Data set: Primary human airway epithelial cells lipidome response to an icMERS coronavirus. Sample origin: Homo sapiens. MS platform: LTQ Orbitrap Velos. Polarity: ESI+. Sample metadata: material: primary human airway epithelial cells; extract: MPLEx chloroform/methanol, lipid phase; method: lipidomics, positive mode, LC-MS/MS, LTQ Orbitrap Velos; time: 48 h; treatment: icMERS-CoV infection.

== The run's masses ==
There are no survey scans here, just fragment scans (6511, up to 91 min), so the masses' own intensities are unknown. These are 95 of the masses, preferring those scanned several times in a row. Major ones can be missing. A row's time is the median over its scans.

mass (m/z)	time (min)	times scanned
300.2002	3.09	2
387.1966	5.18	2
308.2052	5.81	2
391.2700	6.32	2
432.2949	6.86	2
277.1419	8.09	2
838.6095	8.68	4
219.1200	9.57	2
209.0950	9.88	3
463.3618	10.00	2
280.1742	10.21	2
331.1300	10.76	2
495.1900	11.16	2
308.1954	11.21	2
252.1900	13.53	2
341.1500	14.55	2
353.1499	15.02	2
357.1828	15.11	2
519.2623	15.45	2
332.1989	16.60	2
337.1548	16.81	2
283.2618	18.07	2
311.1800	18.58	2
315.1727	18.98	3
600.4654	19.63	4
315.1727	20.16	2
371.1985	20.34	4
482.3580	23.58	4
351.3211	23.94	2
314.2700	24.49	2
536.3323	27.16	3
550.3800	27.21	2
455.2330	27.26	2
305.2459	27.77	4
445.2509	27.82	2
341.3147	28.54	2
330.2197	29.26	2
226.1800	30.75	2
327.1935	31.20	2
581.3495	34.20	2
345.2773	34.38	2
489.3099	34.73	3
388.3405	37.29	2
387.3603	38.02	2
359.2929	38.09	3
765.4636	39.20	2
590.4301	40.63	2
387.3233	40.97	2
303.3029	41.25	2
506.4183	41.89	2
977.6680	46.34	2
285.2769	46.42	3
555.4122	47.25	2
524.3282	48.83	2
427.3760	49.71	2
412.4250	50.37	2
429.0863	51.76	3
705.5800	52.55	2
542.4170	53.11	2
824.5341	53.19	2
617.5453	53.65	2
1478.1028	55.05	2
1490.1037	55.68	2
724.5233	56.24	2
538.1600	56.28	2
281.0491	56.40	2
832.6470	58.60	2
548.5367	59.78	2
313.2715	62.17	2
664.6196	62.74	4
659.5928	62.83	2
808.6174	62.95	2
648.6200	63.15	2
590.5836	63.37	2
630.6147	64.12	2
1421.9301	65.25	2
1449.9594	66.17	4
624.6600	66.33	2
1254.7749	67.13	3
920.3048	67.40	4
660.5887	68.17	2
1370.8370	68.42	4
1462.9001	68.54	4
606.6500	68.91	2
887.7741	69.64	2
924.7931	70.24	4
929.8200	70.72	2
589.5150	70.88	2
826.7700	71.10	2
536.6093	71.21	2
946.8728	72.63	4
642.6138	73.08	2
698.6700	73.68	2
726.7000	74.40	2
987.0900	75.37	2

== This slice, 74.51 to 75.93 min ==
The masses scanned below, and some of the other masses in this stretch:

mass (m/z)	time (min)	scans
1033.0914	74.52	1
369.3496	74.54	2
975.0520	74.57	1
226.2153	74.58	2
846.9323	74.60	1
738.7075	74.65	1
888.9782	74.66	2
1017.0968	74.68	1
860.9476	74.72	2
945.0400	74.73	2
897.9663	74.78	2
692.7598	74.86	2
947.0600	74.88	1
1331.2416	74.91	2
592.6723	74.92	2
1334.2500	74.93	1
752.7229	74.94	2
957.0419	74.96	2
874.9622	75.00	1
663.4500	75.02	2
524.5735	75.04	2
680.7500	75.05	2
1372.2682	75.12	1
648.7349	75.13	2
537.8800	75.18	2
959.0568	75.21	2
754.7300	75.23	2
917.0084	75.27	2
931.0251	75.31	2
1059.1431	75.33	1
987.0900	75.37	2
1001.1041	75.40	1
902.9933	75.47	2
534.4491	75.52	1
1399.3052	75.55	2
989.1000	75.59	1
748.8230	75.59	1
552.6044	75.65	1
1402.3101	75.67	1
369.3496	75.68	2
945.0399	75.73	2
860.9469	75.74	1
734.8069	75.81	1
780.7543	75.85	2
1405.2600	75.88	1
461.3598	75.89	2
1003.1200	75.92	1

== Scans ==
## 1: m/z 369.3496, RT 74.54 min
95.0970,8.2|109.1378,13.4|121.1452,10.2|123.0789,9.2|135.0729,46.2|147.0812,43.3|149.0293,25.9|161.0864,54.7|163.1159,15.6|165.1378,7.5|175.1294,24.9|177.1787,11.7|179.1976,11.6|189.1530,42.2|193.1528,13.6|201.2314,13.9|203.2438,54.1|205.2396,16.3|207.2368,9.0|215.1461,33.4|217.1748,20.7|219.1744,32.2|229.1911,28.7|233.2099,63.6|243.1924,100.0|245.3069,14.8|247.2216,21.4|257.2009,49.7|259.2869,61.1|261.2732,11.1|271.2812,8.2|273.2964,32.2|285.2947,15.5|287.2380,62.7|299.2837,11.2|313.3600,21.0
Composition C27H45+; not identified further. A better scan would help confirm this. Much of the strong signal is not assigned to this ion.

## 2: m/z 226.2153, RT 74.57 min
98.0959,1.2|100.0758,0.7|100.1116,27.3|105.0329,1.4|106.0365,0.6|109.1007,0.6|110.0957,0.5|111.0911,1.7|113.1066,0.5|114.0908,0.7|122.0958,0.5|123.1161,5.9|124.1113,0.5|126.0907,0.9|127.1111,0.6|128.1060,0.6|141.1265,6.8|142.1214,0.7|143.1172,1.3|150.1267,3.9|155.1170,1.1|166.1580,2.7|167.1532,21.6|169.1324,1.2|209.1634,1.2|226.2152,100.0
Ion formula probably C14H28NO+. This spectrum alone may not be enough to confirm it. (p = 0.84).
Assigned peaks:
98.0959 C6H12N+ (C8H16O lost)
100.1116 C6H14N+ (C8H14O lost)
123.1161 C9H15+ (C5H13NO lost)
141.1265 C9H17O+ (C5H11N lost)
166.1580 C11H20N+ (C3H8O lost)
226.2152 C14H28NO+ precursor

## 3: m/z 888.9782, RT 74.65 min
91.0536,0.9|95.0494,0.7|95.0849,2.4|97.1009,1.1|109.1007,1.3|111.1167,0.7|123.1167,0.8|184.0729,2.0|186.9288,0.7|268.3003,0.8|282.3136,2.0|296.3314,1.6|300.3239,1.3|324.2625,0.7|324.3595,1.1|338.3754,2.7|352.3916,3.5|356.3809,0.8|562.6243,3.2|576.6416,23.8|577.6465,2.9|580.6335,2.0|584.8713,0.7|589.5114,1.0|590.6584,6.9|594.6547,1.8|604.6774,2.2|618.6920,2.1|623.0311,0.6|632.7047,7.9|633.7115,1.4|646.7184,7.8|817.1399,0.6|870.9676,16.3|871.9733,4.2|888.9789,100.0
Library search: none. No confident formula. Mass differences fit H2O to 870.9676. Low-mass fragments fit 109.1007 C8H13+, 95.0849 C7H11+.

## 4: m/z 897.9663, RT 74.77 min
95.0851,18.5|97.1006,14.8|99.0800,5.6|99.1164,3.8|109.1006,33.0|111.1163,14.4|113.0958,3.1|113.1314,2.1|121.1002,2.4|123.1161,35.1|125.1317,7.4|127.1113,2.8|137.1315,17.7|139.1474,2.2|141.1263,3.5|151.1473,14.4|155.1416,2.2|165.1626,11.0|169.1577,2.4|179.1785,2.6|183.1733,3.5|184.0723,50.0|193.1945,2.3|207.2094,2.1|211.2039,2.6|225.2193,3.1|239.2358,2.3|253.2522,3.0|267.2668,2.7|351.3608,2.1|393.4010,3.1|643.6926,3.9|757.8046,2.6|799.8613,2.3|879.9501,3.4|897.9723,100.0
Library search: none. No confident formula. Low-mass fragments fit 165.1626 C12H21+, 151.1473 C11H19+, 137.1315 C10H17+, 127.1113 C8H15O+, 125.1317 C9H17+, 123.1161 C9H15+, 113.0958 C7H13O+, 111.1163 C8H15+, 109.1006 C8H13+, 99.1164 C7H15+, 99.0800 C6H11O+, 97.1006 C7H13+, 95.0851 C7H11+.

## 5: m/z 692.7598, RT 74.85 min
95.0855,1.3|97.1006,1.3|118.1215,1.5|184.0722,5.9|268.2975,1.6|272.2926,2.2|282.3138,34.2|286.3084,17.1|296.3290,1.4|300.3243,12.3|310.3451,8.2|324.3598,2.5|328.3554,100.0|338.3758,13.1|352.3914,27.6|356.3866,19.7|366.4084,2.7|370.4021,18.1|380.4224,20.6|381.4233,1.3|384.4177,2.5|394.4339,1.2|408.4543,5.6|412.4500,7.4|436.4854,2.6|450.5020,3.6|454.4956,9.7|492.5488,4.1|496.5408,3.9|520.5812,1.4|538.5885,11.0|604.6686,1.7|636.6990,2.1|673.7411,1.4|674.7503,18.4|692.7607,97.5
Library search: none. Candidate ion formulas, none certain: C47H98NO+ 0.65. If C47H98NO+: assigned ions: 674.7503 C47H96N+, 538.5885 C36H76NO+, 492.5488 C34H70N+, 454.4956 C30H64NO+, 412.4500 C27H58NO+, 408.4543 C28H58N+, 380.4224 C26H54N+, 370.4021 C24H52NO+, 356.3866 C23H50NO+, 352.3914 C24H50N+, 338.3758 C23H48N+, 328.3554 C21H46NO+, 310.3451 C21H44N+, 300.3243 C19H42NO+, 286.3084 C18H40NO+, 282.3138 C19H40N+. Mass differences fit H2O to 674.7503.

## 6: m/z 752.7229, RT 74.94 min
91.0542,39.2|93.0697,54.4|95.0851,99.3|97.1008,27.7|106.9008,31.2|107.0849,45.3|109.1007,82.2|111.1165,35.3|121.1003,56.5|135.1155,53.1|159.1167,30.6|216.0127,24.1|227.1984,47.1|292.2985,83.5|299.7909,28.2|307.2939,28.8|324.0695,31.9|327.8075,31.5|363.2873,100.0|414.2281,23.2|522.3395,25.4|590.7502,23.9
Ion formula probably C51H94NO2+. (p = 0.73).
Assigned peaks:
91.0542 C7H7+
93.0697 C7H9+
95.0851 C7H11+
97.1008 C7H13+
107.0849 C8H11+
109.1007 C8H13+
111.1165 C8H15+
121.1003 C9H13+
135.1155 C10H15+
159.1167 C12H15+
227.1984 C14H27O2+
292.2985 C20H38N+

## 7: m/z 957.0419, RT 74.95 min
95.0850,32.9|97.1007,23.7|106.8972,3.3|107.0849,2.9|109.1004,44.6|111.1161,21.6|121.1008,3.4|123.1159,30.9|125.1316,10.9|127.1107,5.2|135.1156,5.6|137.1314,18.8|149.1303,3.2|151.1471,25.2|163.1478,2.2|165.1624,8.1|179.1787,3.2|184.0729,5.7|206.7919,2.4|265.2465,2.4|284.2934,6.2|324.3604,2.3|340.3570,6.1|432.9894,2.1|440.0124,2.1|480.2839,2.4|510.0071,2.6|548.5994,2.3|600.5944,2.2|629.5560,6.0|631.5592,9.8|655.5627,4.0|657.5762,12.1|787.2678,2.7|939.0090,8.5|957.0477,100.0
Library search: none. No confident formula. Low-mass fragments fit 165.1624 C12H21+, 151.1471 C11H19+, 137.1314 C10H17+, 135.1156 C10H15+, 125.1316 C9H17+, 123.1159 C9H15+, 121.1008 C9H13+, 111.1161 C8H15+, 109.1004 C8H13+, 107.0849 C8H11+, 97.1007 C7H13+, 95.0850 C7H11+.

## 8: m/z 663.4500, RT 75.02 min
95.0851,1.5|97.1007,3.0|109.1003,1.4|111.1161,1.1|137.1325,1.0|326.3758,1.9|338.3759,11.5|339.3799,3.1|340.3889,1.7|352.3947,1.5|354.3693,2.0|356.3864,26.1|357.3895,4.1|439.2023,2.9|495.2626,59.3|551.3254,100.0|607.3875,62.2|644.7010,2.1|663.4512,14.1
[M+H]+ of C42H63O4P; best candidate, uncertain: Tris(2,4-di-tert-butylphenyl)phosphate, CC(C)(C)c1ccc(OP(=O)(Oc2ccc(C(C)(C)C)cc2C(C)(C)C)Oc2ccc(C(C)(C)C)cc2C(C)(C)C)c(C(C)(C)C)c1. (p = 0.65).
Structure candidates for C42H63O4P [M+H]+, most likely first:
Tris(2,4-di-tert-butylphenyl)phosphate, CC(C)(C)c1ccc(OP(=O)(Oc2ccc(C(C)(C)C)cc2C(C)(C)C)Oc2ccc(C(C)(C)C)cc2C(C)(C)C)c(C(C)(C)C)c1 65%
not listed 35%
Assigned peaks:
495.2626 C30H40O4P+ (C12H24 lost)
551.3254 C34H48O4P+ (C8H16 lost)
607.3875 C38H56O4P+ (C4H8 lost)
663.4512 C42H64O4P+ precursor

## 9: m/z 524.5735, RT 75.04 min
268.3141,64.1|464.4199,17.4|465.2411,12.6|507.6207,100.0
Ion formula probably C35H74NO+.

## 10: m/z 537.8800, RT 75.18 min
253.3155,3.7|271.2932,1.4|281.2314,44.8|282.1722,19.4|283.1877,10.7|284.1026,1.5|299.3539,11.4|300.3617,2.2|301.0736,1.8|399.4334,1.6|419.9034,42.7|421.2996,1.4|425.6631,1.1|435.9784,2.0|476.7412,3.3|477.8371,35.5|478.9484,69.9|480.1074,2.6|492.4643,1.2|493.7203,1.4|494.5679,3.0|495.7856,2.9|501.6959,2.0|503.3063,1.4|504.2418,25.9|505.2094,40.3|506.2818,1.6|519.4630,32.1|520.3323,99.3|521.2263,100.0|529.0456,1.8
Likely inorganic or metal-containing ion. A better scan would help confirm this. (p = 0.77)

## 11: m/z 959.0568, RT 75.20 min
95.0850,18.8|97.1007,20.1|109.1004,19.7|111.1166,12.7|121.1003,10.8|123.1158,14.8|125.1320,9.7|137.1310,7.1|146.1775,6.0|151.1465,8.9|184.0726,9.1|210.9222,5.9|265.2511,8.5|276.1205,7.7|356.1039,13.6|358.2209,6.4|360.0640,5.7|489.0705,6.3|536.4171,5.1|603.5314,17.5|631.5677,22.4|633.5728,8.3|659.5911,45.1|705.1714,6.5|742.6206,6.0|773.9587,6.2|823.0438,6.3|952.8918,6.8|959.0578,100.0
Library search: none. No confident formula. Low-mass fragments fit 151.1465 C11H19+, 137.1310 C10H17+, 125.1320 C9H17+, 123.1158 C9H15+, 121.1003 C9H13+, 111.1166 C8H15+, 109.1004 C8H13+, 97.1007 C7H13+, 95.0850 C7H11+.

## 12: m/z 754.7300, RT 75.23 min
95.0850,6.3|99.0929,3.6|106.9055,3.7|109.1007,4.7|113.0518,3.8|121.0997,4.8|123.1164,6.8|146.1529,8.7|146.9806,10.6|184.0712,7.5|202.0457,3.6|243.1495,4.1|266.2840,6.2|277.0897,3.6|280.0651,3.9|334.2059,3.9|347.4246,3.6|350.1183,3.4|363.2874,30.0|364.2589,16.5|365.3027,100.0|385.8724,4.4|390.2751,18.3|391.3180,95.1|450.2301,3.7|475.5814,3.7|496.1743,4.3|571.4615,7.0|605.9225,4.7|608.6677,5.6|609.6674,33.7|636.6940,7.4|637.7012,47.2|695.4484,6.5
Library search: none. No confident formula. Low-mass fragments fit 146.1529 C8H20NO+, 123.1164 C9H15+, 95.0850 C7H11+.

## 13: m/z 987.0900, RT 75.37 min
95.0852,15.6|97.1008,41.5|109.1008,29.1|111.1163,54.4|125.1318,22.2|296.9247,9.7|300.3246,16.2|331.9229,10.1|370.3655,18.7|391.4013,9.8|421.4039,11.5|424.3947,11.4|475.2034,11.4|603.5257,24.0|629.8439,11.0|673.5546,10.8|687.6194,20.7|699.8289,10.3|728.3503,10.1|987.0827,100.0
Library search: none. No confident formula. Low-mass fragments fit 125.1318 C9H17+, 111.1163 C8H15+, 109.1008 C8H13+, 97.1008 C7H13+, 95.0852 C7H11+.

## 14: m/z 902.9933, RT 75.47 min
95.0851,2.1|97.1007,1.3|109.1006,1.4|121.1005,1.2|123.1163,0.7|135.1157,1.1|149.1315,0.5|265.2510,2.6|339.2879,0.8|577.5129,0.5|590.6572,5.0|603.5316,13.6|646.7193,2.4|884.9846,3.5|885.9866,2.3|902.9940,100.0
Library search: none. No confident formula. Mass differences fit H2O to 884.9846. Low-mass fragments fit 135.1157 C10H15+, 123.1163 C9H15+, 121.1005 C9H13+, 109.1006 C8H13+, 97.1007 C7H13+, 95.0851 C7H11+.

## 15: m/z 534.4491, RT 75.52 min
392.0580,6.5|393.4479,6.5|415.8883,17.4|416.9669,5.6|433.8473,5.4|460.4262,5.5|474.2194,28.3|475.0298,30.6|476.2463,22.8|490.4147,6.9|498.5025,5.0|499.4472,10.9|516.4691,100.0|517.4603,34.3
Ion formula probably C33H60NO4+. A better scan would help confirm this.

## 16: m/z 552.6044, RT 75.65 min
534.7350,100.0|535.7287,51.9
Ion formula probably C37H78NO+. A better scan would help confirm this.

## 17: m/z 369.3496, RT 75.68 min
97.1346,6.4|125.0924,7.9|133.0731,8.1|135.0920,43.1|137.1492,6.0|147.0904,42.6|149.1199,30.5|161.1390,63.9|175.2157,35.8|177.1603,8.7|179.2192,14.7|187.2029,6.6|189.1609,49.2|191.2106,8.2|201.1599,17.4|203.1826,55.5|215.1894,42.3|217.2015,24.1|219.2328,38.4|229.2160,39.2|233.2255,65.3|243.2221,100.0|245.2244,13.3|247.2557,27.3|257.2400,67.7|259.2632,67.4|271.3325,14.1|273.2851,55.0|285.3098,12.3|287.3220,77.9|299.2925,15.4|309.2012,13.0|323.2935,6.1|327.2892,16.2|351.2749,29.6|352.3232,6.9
Composition C27H45+; not identified further. A better scan would help confirm this. Much of the strong signal is not assigned to this ion.

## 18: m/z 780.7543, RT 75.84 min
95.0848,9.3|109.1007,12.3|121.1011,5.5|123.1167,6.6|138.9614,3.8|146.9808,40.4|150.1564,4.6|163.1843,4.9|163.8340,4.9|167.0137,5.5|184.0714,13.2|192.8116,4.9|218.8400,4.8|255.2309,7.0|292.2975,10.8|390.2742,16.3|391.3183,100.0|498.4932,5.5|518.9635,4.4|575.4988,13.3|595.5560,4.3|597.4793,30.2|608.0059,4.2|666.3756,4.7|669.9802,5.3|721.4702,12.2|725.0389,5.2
Ion formula probably C53H98NO2+. A better scan would help confirm this. Much of the strong signal is not assigned to this ion.

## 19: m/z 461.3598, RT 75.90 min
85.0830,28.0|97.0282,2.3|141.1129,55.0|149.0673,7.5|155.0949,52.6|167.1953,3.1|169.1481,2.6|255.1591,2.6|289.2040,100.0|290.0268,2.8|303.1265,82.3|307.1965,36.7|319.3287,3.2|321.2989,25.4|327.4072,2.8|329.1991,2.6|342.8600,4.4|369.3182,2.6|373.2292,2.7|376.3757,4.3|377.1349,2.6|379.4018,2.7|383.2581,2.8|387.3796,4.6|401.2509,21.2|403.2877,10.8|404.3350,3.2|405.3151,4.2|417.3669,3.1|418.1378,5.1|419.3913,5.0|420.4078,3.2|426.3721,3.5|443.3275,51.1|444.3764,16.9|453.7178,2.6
Composition C29H49O4+; not identified further. A better scan would help confirm this. Much of the strong signal is not assigned to this ion.

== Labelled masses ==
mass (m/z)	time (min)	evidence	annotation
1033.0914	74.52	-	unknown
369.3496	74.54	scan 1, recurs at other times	probably C27H45+ (the spectrum may be mixed) (perhaps background, or a peak's tail)
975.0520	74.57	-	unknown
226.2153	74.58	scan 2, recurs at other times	tentatively C14H28NO+ (perhaps background, or a peak's tail)
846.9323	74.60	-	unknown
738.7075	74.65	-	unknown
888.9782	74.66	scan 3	unknown
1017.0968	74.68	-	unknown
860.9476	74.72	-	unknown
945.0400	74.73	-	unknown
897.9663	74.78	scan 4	unknown
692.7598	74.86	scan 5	unknown
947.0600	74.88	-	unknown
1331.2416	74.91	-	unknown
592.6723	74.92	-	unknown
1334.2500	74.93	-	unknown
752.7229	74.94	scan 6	tentatively C51H94NO2+
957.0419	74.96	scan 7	unknown
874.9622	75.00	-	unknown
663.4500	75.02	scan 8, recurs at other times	tentatively Tris(2,4-di-tert-butylphenyl)phosphate, C42H63O4P [M+H]+, usually a lab contaminant (perhaps background, or a peak's tail)
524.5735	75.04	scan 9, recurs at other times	tentatively C35H74NO+ (perhaps background, or a peak's tail)
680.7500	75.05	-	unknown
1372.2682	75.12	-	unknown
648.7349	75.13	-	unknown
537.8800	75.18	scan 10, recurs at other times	probably an inorganic or metal-containing ion (perhaps background, or a peak's tail)
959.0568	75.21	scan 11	unknown
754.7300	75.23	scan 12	unknown
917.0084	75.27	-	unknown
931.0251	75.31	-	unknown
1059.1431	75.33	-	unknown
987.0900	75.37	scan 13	unknown
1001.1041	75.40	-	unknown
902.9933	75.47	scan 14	unknown
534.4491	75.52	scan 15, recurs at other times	tentatively C33H60NO4+ (perhaps background, or a peak's tail)
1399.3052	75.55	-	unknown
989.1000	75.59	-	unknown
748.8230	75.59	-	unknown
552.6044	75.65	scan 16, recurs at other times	tentatively C37H78NO+ (perhaps background, or a peak's tail)
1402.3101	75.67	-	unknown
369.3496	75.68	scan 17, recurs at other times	probably C27H45+ (the spectrum may be mixed) (perhaps background, or a peak's tail)
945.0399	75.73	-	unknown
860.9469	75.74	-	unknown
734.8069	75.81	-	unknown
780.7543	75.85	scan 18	tentatively C53H98NO2+ (the spectrum may be mixed)
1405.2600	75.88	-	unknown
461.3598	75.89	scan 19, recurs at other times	probably C29H49O4+ (the spectrum may be mixed) (perhaps background, or a peak's tail)
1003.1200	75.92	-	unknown